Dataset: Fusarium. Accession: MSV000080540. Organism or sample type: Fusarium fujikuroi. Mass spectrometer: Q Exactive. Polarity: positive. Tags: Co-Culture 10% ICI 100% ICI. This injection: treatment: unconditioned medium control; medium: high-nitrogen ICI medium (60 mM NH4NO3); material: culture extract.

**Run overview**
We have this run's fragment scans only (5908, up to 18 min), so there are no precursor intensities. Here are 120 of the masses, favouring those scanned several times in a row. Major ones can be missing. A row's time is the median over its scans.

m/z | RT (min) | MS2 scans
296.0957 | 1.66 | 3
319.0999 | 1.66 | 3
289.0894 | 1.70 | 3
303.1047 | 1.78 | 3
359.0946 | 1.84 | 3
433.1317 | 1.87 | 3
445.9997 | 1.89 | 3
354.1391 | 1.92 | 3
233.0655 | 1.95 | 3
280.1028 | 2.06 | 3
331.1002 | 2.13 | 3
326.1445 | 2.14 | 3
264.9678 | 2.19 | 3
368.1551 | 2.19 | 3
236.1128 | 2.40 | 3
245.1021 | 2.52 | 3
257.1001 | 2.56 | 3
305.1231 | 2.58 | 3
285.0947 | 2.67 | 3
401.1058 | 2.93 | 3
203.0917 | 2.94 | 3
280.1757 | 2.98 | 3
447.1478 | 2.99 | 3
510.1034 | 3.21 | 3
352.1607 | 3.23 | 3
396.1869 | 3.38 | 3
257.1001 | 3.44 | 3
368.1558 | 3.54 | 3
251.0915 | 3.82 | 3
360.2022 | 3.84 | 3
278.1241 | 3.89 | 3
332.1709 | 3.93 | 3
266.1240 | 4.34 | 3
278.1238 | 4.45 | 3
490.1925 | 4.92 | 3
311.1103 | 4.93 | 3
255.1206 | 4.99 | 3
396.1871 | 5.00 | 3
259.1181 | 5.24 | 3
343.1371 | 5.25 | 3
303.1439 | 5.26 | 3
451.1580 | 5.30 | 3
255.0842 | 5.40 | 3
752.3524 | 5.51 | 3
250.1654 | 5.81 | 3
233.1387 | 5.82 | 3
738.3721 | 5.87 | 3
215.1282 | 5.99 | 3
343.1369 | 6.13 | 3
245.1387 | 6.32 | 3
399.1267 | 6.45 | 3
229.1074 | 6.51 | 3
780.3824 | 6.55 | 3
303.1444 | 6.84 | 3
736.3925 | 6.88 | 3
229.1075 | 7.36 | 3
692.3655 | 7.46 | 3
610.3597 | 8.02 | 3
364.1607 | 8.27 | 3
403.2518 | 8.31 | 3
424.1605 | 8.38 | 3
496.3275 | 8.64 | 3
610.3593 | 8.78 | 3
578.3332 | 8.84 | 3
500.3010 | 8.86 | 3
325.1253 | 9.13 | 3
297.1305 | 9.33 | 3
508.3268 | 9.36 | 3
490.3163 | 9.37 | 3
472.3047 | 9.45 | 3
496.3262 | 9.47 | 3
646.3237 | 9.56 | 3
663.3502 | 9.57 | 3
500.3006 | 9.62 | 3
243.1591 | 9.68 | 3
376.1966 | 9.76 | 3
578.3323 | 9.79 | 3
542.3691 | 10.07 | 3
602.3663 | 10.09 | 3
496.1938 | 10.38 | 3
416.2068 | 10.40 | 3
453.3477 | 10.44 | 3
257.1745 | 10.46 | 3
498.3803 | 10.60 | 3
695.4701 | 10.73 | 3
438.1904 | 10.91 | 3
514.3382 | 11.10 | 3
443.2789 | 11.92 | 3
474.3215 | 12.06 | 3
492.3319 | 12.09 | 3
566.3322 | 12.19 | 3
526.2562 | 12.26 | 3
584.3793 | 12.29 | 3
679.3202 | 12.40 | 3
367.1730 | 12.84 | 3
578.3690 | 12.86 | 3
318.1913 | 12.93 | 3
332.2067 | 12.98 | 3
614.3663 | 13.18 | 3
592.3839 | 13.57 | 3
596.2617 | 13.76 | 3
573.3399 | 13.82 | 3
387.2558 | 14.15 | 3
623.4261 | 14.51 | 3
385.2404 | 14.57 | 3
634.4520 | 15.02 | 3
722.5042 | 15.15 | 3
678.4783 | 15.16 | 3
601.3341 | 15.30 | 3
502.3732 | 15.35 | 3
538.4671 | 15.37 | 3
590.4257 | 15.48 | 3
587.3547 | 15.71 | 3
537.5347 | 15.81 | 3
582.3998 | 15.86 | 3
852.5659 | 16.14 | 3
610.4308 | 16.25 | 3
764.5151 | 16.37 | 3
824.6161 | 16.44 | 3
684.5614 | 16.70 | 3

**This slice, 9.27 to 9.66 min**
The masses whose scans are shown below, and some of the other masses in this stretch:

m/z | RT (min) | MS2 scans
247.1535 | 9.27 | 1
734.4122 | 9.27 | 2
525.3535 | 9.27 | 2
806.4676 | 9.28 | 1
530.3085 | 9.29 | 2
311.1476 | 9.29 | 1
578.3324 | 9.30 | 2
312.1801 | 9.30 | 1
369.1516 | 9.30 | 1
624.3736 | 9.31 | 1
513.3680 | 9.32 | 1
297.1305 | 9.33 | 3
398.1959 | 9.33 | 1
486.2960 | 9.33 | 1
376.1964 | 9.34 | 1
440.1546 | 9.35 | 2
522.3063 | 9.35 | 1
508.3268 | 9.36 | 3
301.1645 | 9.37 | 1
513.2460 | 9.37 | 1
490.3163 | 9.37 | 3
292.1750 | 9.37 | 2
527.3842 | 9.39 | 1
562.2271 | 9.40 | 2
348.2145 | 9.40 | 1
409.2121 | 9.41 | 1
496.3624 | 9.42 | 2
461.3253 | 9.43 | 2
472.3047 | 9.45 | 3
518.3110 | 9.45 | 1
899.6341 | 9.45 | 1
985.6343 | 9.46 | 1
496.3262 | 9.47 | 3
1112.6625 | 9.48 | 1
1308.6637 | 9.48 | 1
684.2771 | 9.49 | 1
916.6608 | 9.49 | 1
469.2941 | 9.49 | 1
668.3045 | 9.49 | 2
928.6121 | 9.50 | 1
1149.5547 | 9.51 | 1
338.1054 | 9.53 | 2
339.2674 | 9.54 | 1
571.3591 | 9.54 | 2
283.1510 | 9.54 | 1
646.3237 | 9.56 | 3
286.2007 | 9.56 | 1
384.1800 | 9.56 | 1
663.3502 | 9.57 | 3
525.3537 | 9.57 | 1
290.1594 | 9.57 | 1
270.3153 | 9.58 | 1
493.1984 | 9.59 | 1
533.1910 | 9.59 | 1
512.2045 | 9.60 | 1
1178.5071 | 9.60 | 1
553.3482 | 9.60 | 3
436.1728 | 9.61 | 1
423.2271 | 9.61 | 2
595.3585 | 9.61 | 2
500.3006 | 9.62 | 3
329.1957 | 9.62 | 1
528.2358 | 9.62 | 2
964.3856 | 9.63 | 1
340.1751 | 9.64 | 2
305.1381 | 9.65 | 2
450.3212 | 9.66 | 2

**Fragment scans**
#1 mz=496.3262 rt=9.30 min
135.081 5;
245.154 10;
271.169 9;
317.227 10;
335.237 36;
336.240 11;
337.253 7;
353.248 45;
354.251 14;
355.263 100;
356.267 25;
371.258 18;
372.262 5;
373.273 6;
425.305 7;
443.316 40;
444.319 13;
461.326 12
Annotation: Ion formula probably C27H46NO7+. This scan alone may not settle the call.
Peaks:
m/z 135.081 C9H11O+
m/z 245.154 C16H21O2+
m/z 271.169 C18H23O2+
m/z 317.227 C24H29+
m/z 335.237 C24H31O+
m/z 337.253 C24H33O+
m/z 353.248 C24H33O2+
m/z 355.263 C24H35O2+
m/z 371.258 C24H35O3+
m/z 373.273 C24H37O3+ (C3H9NO4 lost)
Candidates for C27H42O7 [M+NH4]+, with the chance of each:
CC(=O)C(=O)OC1CCC2(C)C(C1)CC(O)C1C2CC(O)C2(C)C(C(C)CCC(=O)O)CCC12: 0.22
other: 0.78

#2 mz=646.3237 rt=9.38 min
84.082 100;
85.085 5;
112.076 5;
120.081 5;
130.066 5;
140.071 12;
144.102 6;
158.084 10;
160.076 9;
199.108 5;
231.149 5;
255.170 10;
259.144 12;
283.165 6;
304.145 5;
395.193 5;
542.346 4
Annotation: Likely formula C35H43N5O7 ([M+H]+, ion C35H44N5O7+). Likely class: Carboxylic acids and derivatives.
Peaks:
m/z 84.082 C5H10N+
m/z 112.076 C6H10NO+
m/z 120.081 C8H10N+
m/z 130.066 C9H8N+
m/z 140.071 C7H10NO2+
m/z 144.102 C7H14NO2+
m/z 160.076 C10H10NO+
m/z 199.108 C9H15N2O3+
m/z 231.149 C14H19N2O+
m/z 255.170 C13H23N2O3+
m/z 259.144 C15H19N2O2+
m/z 283.165 C14H23N2O4+
m/z 304.145 C19H18N3O+
m/z 395.193 C18H27N4O6+
Candidates for C35H43N5O7 [M+H]+, with the chance of each:
apicidin F, COn1cc(CC2N=C(O)C(CCCCCC(=O)O)N=C(O)C3CCCCN3C(=O)C(Cc3ccccc3)N=C2O)c2ccccc21: 0.14
other: 0.86

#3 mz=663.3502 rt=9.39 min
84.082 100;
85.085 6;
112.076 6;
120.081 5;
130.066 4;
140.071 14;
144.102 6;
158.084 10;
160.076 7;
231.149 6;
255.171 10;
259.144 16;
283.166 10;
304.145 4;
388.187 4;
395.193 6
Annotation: Appears at about the same time as scan 2, and the two masses fit one molecule, C35H43N5O7, as [M+H]+ there and [M+NH4]+ here. The ion is then C35H47N6O7+.
Peaks:
m/z 84.082 C5H10N+
m/z 112.076 C6H10NO+
m/z 120.081 C8H10N+
m/z 130.066 C9H8N+
m/z 140.071 C7H10NO2+
m/z 144.102 C7H14NO2+
m/z 160.076 C10H10NO+
m/z 231.149 C14H19N2O+
m/z 255.171 C13H23N2O3+
m/z 259.144 C15H19N2O2+
m/z 283.166 C14H23N2O4+
m/z 304.145 C19H18N3O+
m/z 388.187 C20H26N3O5+
m/z 395.193 C18H27N4O6+

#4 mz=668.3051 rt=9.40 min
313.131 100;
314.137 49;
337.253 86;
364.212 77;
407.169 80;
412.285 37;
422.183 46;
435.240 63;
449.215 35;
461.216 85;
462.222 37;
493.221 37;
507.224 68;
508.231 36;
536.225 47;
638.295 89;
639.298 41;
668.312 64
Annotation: Elutes with scan 2, and the two masses fit one molecule, C35H43N5O7, as [M+H]+ there and [M+Na]+ here. So this ion is probably C35H43N5NaO7+.
Peaks:
m/z 407.169 C20H24N4NaO4+
m/z 461.216 C24H30N4NaO4+
m/z 508.231 C27H35NNaO7+ (C8H8N4 lost)
m/z 536.225 C26H33N4NaO7+•
m/z 638.295 C34H41N5NaO6+ (CH2O lost)
m/z 668.312 C35H43N5NaO7+ (precursor)

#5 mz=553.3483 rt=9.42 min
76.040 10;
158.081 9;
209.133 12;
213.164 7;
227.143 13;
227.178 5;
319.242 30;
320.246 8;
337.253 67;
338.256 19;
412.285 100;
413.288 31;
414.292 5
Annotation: Ion formula probably C29H49N2O8+.

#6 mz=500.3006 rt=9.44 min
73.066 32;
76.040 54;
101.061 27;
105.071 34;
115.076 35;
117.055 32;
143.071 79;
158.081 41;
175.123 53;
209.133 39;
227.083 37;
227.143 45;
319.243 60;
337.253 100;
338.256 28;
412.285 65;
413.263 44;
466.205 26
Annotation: Small ions: 117.055 C5H9O3+, 115.076 C6H11O2+, 105.071 C8H9+, 101.061 C5H9O2+, 76.040 C2H6NO2+, 73.066 C4H9O+.

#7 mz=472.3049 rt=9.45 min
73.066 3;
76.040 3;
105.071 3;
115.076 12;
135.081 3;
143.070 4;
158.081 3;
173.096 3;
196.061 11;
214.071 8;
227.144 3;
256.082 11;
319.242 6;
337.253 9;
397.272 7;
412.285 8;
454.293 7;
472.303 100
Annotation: Neutral losses: C2H4O2 to 412.285. Small ions: 105.071 C8H9+, 76.040 C2H6NO2+, 73.066 C4H9O+. Candidate ion formulas, none certain: C21H47NO8P+, score 0.19.

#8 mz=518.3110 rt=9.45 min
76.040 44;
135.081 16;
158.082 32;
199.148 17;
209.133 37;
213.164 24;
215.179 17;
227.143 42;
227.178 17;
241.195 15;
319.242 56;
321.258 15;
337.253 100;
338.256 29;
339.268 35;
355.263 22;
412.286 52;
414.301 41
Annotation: Candidate ion formulas, none certain: C29H44NO7+, score 0.77. If C29H44NO7+: fragments: 414.301 C26H40NO3+, 412.286 C26H38NO3+, 355.263 C24H35O2+, 339.268 C24H35O+, 337.253 C24H33O+, 321.258 C24H33+, 319.242 C24H31+, 241.195 C18H25+, 227.143 C16H19O+, 215.179 C16H23+, 213.164 C16H21+, 209.133 C16H17+, 199.148 C15H19+, 158.082 C7H12NO3+, 135.081 C9H11O+.

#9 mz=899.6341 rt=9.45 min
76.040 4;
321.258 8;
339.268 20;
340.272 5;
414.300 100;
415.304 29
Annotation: Composition C52H87N2O10+; not identified further. Likely class: Steroids and steroid derivatives.
Peaks:
m/z 76.040 C2H6NO2+
m/z 321.258 C24H33+
m/z 339.268 C24H35O+
m/z 414.300 C26H40NO3+

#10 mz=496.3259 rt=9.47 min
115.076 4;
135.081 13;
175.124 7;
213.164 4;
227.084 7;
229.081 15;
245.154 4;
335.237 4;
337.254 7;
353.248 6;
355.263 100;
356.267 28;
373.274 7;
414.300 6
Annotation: Ion formula probably C27H46NO7+. This ion alone may not settle the call.
Peaks:
m/z 115.076 C6H11O2+
m/z 135.081 C9H11O+
m/z 213.164 C16H21+
m/z 245.154 C16H21O2+
m/z 335.237 C24H31O+
m/z 337.254 C24H33O+
m/z 353.248 C24H33O2+
m/z 355.263 C24H35O2+
m/z 373.274 C24H37O3+ (C3H9NO4 lost)
m/z 414.300 C26H40NO3+

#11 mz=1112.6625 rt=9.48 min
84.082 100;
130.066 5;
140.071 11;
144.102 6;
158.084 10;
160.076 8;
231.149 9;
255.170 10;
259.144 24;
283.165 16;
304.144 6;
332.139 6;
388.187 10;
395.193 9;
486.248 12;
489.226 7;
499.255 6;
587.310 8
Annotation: Small ions: 130.066 C9H8N+, 84.082 C5H10N+.

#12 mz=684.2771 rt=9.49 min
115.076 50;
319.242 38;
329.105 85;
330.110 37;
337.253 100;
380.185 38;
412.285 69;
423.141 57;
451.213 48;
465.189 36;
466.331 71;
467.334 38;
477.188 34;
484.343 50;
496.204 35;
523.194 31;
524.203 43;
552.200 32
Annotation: Comes out with scan 2, and the two masses fit one molecule, C35H43N5O7, as [M+H]+ there and [M+K]+ here. Going by this scan only: Small ions: 115.076 C6H11O2+. Candidate ion formulas, none certain: C32H47NO13P+, score 0.10.

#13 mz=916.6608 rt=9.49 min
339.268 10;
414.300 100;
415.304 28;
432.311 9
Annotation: Composition C52H90N3O10+; not identified further. This ion alone may not settle the call.
Peaks:
m/z 339.268 C24H35O+
m/z 414.300 C26H40NO3+

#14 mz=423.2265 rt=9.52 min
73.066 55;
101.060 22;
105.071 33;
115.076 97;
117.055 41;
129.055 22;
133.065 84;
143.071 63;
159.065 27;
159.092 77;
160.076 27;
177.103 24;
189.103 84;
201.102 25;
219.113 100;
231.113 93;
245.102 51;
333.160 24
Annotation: Likely formula C25H30N2O4 ([M+H]+, ion C25H31N2O4+).
Peaks:
m/z 73.066 C4H9O+
m/z 101.060 C5H9O2+
m/z 105.071 C8H9+
m/z 115.076 C6H11O2+
m/z 117.055 C5H9O3+
m/z 129.055 C6H9O3+
m/z 133.065 C9H9O+
m/z 159.065 C7H11O4+
m/z 159.092 C10H11N2+
m/z 160.076 C10H10NO+
m/z 177.103 C10H13N2O+
m/z 189.103 C11H13N2O+
m/z 201.102 C12H13N2O+
m/z 219.113 C12H15N2O2+
m/z 231.113 C13H15N2O2+ (C12H16O2 lost)
m/z 333.160 C21H21N2O2+ (C4H10O2 lost)

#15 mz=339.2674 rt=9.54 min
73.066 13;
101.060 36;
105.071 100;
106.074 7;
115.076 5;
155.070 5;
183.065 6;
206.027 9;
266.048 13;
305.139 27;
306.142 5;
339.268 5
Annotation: Composition C24H35O+; not identified further. Possibly formed in the source.
Peaks:
m/z 73.066 C4H9O+
m/z 105.071 C8H9+
m/z 339.268 C24H35O+ (precursor)

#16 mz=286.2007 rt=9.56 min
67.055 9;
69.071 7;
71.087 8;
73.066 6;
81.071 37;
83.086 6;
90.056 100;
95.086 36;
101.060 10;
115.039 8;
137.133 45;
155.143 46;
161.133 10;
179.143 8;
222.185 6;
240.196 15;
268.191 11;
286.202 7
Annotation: Composition C15H28NO4+; not identified further. Likely class: Carboxylic acids and derivatives.
Peaks:
m/z 67.055 C5H7+
m/z 69.071 C5H9+
m/z 71.087 C5H11+
m/z 73.066 C4H9O+
m/z 81.071 C6H9+
m/z 83.086 C6H11+
m/z 90.056 C3H8NO2+ (C12H20O2 lost)
m/z 95.086 C7H11+ (C8H17NO4 lost)
m/z 101.060 C5H9O2+ (C10H19NO2 lost)
m/z 115.039 C5H7O3+ (C10H21NO lost)
m/z 137.133 C10H17+ (C5H11NO4 lost)
m/z 155.143 C10H19O+ (C5H9NO3 lost)
m/z 161.133 C12H17+
m/z 179.143 C12H19O+ (C3H9NO3 lost)
m/z 222.185 C14H24NO+ (CH2O2 + H2O lost)
m/z 240.196 C14H26NO2+ (CH2O2 lost)
m/z 268.191 C15H26NO3+ (H2O lost)
m/z 286.202 C15H28NO4+ (precursor)

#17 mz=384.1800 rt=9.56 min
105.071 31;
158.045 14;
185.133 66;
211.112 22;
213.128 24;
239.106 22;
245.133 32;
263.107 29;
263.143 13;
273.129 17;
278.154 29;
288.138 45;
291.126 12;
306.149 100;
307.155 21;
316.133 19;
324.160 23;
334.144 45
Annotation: Composition C22H26NO5+; not identified further.
Peaks:
m/z 105.071 C8H9+
m/z 158.045 C6H8NO4+
m/z 185.133 C14H17+ (C8H9NO5 lost)
m/z 211.112 C15H15O+ (C7H11NO4 lost)
m/z 213.128 C15H17O+ (C7H9NO4 lost)
m/z 239.106 C16H15O2+ (C6H11NO3 lost)
m/z 245.133 C19H17+ (C3H9NO5 lost)
m/z 263.107 C18H15O2+ (C4H11NO3 lost)
m/z 263.143 C19H19O+ (C3H7NO4 lost)
m/z 273.129 C20H17O+
m/z 278.154 C19H20NO+ (C3H6O4 lost)
m/z 288.138 C20H18NO+
m/z 291.126 C19H17NO2+•
m/z 306.149 C20H20NO2+ (C2H6O3 lost)
m/z 316.133 C21H18NO2+
m/z 324.160 C20H22NO3+ (C2H4O2 lost)
m/z 334.144 C21H20NO3+

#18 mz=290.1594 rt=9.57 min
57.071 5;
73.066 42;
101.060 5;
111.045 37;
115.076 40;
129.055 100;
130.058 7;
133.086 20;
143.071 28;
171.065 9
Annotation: Likely formula C13H20O6 ([M+NH4]+, ion C13H24NO6+).
Peaks:
m/z 57.071 C4H9+
m/z 73.066 C4H9O+
m/z 101.060 C5H9O2+ (C8H15NO4 lost)
m/z 111.045 C6H7O2+ (C7H17NO4 lost)
m/z 115.076 C6H11O2+ (C7H13NO4 lost)
m/z 129.055 C6H9O3+ (C7H15NO3 lost)
m/z 133.086 C6H13O3+ (C7H11NO3 lost)
m/z 171.065 C8H11O4+ (C5H13NO2 lost)

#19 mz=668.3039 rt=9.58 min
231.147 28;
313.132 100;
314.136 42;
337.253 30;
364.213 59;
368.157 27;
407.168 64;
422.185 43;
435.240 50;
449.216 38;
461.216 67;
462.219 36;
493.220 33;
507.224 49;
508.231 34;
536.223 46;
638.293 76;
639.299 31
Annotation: This mass peaks at the same time as that of scan 2, and together they fit one molecule, C35H43N5O7, as [M+H]+ there and [M+Na]+ here. So this ion is probably C35H43N5NaO7+.
Peaks:
m/z 337.253 C24H33O+
m/z 449.216 C23H30N4NaO4+
m/z 461.216 C24H30N4NaO4+
m/z 508.231 C27H35NNaO7+ (C8H8N4 lost)

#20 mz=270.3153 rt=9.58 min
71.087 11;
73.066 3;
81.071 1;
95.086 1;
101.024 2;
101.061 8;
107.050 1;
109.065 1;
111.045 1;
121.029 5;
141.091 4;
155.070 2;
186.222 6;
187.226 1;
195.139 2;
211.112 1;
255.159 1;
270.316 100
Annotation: Composition C18H40N+; not identified further.

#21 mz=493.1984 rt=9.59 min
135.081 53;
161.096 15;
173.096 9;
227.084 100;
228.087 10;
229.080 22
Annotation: Likely formula C26H33ClO7 ([M+H]+, ion C26H34ClO7+). Likely class: Benzene and substituted derivatives.
Peaks:
m/z 135.081 C9H11O+
m/z 161.096 C11H13O+
m/z 173.096 C12H13O+
m/z 227.084 C12H16ClO2+
Candidates for C26H33ClO7 [M+H]+, with the chance of each:
CC(C)(c1ccc(OCC(O)CCl)cc1)c1ccc(OCC(COC2CO2)OCC2CO2)cc1 (in silico): 0.12
other: 0.88

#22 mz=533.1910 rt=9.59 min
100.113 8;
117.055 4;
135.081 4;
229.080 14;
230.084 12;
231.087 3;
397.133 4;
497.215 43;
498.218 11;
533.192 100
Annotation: Ion formula probably C26H35ClNaO8+.
Peaks:
m/z 117.055 C5H9O3+
m/z 135.081 C9H11O+
m/z 497.215 C26H34NaO8+ (HCl lost)
m/z 533.192 C26H35ClNaO8+ (precursor)

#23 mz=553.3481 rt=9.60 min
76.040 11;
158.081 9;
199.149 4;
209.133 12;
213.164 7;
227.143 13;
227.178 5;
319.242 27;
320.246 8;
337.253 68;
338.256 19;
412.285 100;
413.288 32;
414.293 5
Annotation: Ion formula probably C29H49N2O8+.

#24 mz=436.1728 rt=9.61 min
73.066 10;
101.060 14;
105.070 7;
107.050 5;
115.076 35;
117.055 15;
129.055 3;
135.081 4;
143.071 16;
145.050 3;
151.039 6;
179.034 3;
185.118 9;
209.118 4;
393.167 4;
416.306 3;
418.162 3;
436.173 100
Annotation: Likely formula C23H27NO6 ([M+Na]+, ion C23H27NNaO6+). This scan alone may not settle the call.
Peaks:
m/z 73.066 C4H9O+
m/z 101.060 C5H9O2+
m/z 105.070 C8H9+
m/z 107.050 C7H7O+
m/z 115.076 C6H11O2+
m/z 117.055 C5H9O3+
m/z 129.055 C6H9O3+
m/z 135.081 C9H11O+
m/z 145.050 C6H9O4+
m/z 151.039 C8H7O3+
m/z 179.034 C9H7O4+
m/z 185.118 C10H17O3+
m/z 209.118 C12H17O3+
m/z 393.167 C22H26NaO5+ (HNCO lost)
m/z 418.162 C23H25NNaO5+ (H2O lost)
m/z 436.173 C23H27NNaO6+ (precursor)

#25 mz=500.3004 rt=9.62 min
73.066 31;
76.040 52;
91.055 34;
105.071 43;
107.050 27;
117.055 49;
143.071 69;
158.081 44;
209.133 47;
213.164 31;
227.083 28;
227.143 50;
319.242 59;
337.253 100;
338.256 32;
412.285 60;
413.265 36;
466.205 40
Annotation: Candidate ion formulas, none certain: C29H42NO6+, score 0.65; C22H47NO9P+, score 0.13. If C29H42NO6+: peaks explained: 412.285 C26H38NO3+, 337.253 C24H33O+, 319.242 C24H31+, 227.143 C16H19O+, 213.164 C16H21+, 209.133 C16H17+, 158.081 C7H12NO3+, 117.055 C5H9O3+, 107.050 C7H7O+, 105.071 C8H9+, 91.055 C7H7+, 76.040 C2H6NO2+, 73.066 C4H9O+.

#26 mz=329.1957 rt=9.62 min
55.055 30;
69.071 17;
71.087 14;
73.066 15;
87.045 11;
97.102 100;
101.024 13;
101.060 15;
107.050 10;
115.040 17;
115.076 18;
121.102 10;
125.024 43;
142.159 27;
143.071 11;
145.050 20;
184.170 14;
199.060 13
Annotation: Small ions: 142.159 C9H20N+, 121.102 C9H13+, 115.076 C6H11O2+, 115.040 C5H7O3+, 107.050 C7H7O+, 101.060 C5H9O2+, 101.024 C4H5O3+, 97.102 C7H13+, 87.045 C4H7O2+, 73.066 C4H9O+, 71.087 C5H11+, 69.071 C5H9+.

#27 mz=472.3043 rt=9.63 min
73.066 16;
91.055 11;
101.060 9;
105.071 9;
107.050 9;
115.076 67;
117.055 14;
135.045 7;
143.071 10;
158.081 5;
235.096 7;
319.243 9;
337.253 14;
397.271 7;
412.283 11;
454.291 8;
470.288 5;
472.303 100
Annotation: Likely formula C26H43NO5 ([M+Na]+, ion C26H43NNaO5+). This scan alone may not settle the call.
Peaks:
m/z 73.066 C4H9O+
m/z 91.055 C7H7+
m/z 101.060 C5H9O2+
m/z 105.071 C8H9+
m/z 107.050 C7H7O+
m/z 115.076 C6H11O2+
m/z 117.055 C5H9O3+
m/z 135.045 C8H7O2+
m/z 158.081 C7H12NO3+
m/z 235.096 C13H15O4+
m/z 397.271 C24H38NaO3+ (C2H5NO2 lost)
m/z 412.283 C24H39NNaO3+ (C2H4O2 lost)
m/z 472.303 C26H43NNaO5+ (precursor)
Candidates for C26H43NO5 [M+Na]+, with the chance of each:
glycodeoxycholic acid, CC(CCC(=O)NCC(=O)O)C1CCC2C3CCC4CC(O)CCC4(C)C3CC(O)C12C: 0.13
Glycohyodeoxycholic acid, CC(CCC(=O)NCC(=O)O)C1CCC2C3CC(O)C4CC(O)CCC4(C)C3CCC12C: 0.08
CC(CCC(=O)O)C1CCC2C3C(O)CC4CC(OC(=O)CN)CCC4(C)C3CCC12C: 0.08
Glycoursodeoxycholic acid, CC(CCC(=O)NCC(=O)O)C1CCC2C3C(O)CC4CC(O)CCC4(C)C3CCC12C: 0.04
other: 0.67

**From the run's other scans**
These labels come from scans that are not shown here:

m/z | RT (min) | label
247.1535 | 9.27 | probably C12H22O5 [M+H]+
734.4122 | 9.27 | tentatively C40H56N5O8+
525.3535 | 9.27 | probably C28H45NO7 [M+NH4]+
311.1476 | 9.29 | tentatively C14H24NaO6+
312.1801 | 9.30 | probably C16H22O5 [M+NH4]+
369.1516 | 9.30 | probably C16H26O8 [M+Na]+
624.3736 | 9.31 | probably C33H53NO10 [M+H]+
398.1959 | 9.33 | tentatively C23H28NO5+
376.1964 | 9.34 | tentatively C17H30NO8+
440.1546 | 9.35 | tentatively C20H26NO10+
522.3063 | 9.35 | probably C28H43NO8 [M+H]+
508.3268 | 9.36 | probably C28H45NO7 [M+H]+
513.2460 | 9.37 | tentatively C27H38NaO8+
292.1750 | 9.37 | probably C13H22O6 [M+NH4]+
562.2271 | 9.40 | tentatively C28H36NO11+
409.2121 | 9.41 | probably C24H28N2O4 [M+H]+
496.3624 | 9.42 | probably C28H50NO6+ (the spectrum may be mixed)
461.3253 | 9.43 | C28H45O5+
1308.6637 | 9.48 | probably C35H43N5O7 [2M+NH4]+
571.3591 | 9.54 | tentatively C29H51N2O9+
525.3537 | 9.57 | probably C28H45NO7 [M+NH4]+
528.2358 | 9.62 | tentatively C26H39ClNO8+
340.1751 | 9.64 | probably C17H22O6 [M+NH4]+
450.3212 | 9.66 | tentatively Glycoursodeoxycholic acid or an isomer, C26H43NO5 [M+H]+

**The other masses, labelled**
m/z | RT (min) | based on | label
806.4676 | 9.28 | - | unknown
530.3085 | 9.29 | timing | probably [M+Na]+ of the molecule that gives 508.3268 (C28H45NO7)
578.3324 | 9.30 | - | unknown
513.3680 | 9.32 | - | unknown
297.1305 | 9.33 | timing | probably [M+Na]+ of the molecule that gives 292.1750 (C13H22O6)
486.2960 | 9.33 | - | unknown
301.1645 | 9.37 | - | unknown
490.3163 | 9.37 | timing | probably [M+H-H2O]+ of the molecule that gives 508.3268 (C28H45NO7)
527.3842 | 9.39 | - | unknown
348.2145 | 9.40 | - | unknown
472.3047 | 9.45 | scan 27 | probably C26H43NO5 [M+Na]+
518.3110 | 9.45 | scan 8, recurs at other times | unknown (perhaps background, or a peak's tail)
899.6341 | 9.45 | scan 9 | C52H87N2O10+
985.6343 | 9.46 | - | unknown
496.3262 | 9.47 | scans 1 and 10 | tentatively C27H46NO7+
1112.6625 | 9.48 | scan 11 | unknown
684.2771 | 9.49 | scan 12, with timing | probably [M+K]+ of the molecule that gives 646.3237 (C35H43N5O7)
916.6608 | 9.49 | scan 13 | probably C52H90N3O10+
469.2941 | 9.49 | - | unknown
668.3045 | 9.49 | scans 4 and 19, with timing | probably [M+Na]+ of the molecule that gives 646.3237 (C35H43N5O7)
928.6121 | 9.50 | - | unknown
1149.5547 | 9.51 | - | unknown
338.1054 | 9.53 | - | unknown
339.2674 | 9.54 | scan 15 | probably C24H35O+
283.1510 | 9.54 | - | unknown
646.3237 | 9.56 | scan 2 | probably C35H43N5O7 [M+H]+
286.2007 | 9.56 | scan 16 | C15H28NO4+
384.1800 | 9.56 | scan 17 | C22H26NO5+
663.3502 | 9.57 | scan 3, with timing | probably [M+NH4]+ of the molecule that gives 646.3237 (C35H43N5O7)
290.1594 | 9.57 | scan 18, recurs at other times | probably C13H20O6 [M+NH4]+ (perhaps background, or a peak's tail)
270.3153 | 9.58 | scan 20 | probably C18H40N+
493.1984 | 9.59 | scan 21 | probably C26H33ClO7 [M+H]+
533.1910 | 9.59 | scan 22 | tentatively C26H35ClNaO8+
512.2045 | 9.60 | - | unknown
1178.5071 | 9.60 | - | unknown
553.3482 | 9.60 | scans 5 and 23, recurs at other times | tentatively C29H49N2O8+ (perhaps background, or a peak's tail)
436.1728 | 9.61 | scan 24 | probably C23H27NO6 [M+Na]+
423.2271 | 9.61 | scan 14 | probably C25H30N2O4 [M+H]+
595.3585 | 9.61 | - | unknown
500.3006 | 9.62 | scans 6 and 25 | unknown
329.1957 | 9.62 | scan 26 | unknown
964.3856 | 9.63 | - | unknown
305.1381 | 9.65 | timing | probably [M+H-H2O]+ of the molecule that gives 340.1751 (C17H22O6)

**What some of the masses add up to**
- At 9.36 min, 3 masses probably come from one molecule, C28H45NO7: 508.3268 [M+H]+, 530.3085 [M+Na]+ and 490.3163 [M+H-H2O]+.
- At 9.37 min, 2 masses probably come from one molecule, C13H22O6: 292.1750 [M+NH4]+ and 297.1305 [M+Na]+.
- At 9.56 min, 4 masses probably come from one molecule, C35H43N5O7: 646.3237 [M+H]+, 668.3045 [M+Na]+, 663.3502 [M+NH4]+ and 684.2771 [M+K]+.
- At 9.64 min, 2 masses probably come from one molecule, C17H22O6: 340.1751 [M+NH4]+ and 305.1381 [M+H-H2O]+.